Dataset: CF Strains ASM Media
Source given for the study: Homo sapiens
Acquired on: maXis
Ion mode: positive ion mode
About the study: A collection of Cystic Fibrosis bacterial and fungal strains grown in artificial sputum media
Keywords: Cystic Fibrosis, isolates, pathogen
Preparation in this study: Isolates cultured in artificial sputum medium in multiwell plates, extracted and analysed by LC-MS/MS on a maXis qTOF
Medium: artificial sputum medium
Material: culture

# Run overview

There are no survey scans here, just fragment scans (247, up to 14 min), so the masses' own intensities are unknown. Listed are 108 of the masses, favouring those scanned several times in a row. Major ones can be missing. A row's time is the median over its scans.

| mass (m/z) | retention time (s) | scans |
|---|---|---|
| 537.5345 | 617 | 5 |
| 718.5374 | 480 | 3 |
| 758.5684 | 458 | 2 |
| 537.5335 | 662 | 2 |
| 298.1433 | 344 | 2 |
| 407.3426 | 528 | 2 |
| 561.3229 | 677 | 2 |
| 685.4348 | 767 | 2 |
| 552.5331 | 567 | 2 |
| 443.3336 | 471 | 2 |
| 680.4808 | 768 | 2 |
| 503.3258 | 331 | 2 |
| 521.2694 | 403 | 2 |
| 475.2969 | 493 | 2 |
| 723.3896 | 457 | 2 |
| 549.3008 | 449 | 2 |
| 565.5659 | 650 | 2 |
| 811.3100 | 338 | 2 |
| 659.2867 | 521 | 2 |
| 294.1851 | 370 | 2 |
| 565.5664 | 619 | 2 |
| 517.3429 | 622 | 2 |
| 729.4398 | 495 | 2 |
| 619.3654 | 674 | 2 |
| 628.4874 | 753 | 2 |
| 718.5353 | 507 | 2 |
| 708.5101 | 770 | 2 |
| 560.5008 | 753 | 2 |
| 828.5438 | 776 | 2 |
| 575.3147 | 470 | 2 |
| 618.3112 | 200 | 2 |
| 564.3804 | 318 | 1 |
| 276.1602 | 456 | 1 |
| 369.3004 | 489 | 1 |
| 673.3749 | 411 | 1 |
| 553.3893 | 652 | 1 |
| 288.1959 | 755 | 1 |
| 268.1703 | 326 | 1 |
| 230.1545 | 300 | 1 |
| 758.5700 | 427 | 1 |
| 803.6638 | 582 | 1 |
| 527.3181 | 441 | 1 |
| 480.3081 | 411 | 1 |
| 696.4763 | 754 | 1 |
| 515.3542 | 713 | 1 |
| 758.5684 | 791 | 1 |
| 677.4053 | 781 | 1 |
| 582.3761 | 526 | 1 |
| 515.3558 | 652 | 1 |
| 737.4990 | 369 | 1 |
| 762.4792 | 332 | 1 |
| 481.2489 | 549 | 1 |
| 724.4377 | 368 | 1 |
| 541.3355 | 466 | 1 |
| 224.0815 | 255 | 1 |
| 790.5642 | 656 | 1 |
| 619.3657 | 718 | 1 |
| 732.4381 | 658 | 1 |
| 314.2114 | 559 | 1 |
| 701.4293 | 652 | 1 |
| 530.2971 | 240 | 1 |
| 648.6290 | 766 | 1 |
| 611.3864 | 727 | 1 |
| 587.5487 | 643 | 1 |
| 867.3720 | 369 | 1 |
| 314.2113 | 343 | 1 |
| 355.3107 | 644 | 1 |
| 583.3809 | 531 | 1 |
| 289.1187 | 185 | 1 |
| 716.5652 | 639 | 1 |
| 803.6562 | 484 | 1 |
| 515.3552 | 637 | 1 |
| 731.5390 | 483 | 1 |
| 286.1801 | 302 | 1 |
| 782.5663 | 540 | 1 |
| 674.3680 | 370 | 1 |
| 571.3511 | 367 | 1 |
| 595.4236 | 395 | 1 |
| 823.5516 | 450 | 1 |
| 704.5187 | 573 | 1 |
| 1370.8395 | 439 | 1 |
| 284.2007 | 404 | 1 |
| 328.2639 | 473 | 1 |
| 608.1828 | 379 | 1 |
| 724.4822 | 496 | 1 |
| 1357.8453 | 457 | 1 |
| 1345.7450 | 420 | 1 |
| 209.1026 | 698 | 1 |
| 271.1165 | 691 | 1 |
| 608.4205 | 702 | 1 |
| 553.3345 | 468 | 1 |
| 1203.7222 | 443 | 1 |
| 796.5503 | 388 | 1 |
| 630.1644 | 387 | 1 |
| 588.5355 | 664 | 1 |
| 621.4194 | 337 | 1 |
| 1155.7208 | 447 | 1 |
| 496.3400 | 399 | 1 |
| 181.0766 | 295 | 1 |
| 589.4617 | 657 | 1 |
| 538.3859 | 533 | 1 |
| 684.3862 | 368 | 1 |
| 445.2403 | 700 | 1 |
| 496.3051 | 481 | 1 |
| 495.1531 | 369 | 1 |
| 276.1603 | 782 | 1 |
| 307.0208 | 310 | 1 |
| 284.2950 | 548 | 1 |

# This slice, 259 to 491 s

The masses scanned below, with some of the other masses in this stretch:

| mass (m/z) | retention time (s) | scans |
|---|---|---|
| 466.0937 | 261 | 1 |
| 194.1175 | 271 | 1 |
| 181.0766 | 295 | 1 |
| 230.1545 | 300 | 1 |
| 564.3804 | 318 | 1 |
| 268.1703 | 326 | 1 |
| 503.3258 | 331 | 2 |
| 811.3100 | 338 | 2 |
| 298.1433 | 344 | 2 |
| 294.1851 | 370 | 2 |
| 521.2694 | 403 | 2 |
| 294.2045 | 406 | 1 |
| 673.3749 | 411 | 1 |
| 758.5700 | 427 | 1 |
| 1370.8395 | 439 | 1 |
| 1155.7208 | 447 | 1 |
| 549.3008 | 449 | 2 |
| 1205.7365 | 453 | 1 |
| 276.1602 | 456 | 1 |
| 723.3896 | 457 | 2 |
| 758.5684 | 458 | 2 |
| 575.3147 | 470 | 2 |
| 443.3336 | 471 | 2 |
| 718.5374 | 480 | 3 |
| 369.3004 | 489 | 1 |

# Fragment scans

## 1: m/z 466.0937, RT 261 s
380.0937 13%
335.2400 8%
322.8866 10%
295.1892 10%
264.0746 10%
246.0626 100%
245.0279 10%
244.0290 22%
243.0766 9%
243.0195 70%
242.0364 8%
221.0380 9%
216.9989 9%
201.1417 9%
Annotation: Formula candidates: C13H25NO15P+ 0.11. Neutral losses: C3H2O3 to 380.0937.

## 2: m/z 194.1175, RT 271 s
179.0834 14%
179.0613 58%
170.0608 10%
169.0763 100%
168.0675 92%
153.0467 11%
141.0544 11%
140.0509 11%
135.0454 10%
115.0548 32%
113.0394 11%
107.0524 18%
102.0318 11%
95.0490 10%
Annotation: Tentative composition C11H16NO2+. A better scan would help confirm this. Some main peaks are unassigned, so the spectrum may be mixed.

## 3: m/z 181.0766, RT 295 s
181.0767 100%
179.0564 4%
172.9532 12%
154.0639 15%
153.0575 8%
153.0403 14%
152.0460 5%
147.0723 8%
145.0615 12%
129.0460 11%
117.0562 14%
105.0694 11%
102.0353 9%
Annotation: Ion formula C12H9N2+; adduct and structure open.

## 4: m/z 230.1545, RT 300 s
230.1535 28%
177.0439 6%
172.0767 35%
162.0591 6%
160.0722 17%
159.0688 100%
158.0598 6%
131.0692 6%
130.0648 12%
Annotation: Ion C15H20NO+, likely [M+H]+ of C15H19NO; structure open. A better scan would help confirm this.
Fragment ions:
130.0648: C9H8N+
158.0598: C10H8NO+
172.0767: C11H10NO+
230.1535: C15H20NO+ (precursor)
Possible structures for C15H19NO [M+H]+ (probability):
0.17 2-hexyl-1H-quinolin-4-one, CCCCCCc1cc(=O)c2ccccc2[nH]1 (in silico)
0.04 2-(2,3-dimethylbutyl)quinoline-4-one, CC(C)C(C)Cc1cc(=O)c2ccccc2[nH]1
0.04 2-(4-methylpentan-2-yl)-1H-quinolin-4-one, CC(C)CC(C)c1cc(=O)c2ccccc2[nH]1
0.75 something else

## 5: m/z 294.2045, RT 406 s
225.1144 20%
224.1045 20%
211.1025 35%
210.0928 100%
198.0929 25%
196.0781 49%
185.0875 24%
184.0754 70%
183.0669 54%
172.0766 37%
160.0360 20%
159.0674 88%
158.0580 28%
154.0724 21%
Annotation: Unassigned.

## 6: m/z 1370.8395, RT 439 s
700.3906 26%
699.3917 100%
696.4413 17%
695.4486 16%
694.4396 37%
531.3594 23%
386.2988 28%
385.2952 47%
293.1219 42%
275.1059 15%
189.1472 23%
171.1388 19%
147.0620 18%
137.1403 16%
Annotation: Ion formula C68H124NO26+; adduct and structure open. Another ion of the same compound would help confirm this. Some main peaks are unassigned, so the spectrum may be mixed.

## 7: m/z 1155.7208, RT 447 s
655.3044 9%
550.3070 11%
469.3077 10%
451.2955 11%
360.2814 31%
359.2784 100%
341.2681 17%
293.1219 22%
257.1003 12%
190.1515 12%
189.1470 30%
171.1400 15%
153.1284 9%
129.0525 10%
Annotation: Low-mass fragments fit 153.1284 C10H17O+.

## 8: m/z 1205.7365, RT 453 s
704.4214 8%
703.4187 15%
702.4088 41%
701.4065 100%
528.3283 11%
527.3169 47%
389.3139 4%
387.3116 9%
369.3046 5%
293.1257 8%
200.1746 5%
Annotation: Tentative composition C54H101N12O18+.

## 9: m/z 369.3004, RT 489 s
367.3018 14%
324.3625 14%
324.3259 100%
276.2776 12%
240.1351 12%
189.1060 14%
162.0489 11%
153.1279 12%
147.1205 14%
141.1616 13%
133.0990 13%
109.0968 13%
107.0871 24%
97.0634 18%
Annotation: Tentative composition C22H41O4+. Some main peaks are unassigned, so the spectrum may be mixed.

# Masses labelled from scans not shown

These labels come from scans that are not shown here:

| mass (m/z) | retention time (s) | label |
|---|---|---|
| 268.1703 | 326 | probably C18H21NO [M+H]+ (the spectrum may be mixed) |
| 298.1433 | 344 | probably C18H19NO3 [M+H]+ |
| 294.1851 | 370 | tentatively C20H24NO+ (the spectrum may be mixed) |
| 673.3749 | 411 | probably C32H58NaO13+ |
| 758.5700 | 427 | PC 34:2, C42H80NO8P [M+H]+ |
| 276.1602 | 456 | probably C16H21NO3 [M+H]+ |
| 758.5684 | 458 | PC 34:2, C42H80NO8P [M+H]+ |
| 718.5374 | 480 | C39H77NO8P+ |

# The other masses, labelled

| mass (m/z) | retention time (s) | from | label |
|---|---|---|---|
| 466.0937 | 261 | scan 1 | unknown |
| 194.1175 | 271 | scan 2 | tentatively C11H16NO2+ (the spectrum may be mixed) |
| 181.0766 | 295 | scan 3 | probably C12H9N2+ |
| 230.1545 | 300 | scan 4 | probably C15H19NO [M+H]+ |
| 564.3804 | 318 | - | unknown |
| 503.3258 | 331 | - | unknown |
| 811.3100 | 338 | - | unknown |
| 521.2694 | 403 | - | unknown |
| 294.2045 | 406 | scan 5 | unknown |
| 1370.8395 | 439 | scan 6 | probably C68H124NO26+ (the spectrum may be mixed) |
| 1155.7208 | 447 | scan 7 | unknown |
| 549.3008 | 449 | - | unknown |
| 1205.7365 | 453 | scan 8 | tentatively C54H101N12O18+ |
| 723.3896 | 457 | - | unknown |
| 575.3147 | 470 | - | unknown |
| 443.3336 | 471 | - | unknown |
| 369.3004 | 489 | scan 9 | tentatively C22H41O4+ (the spectrum may be mixed) |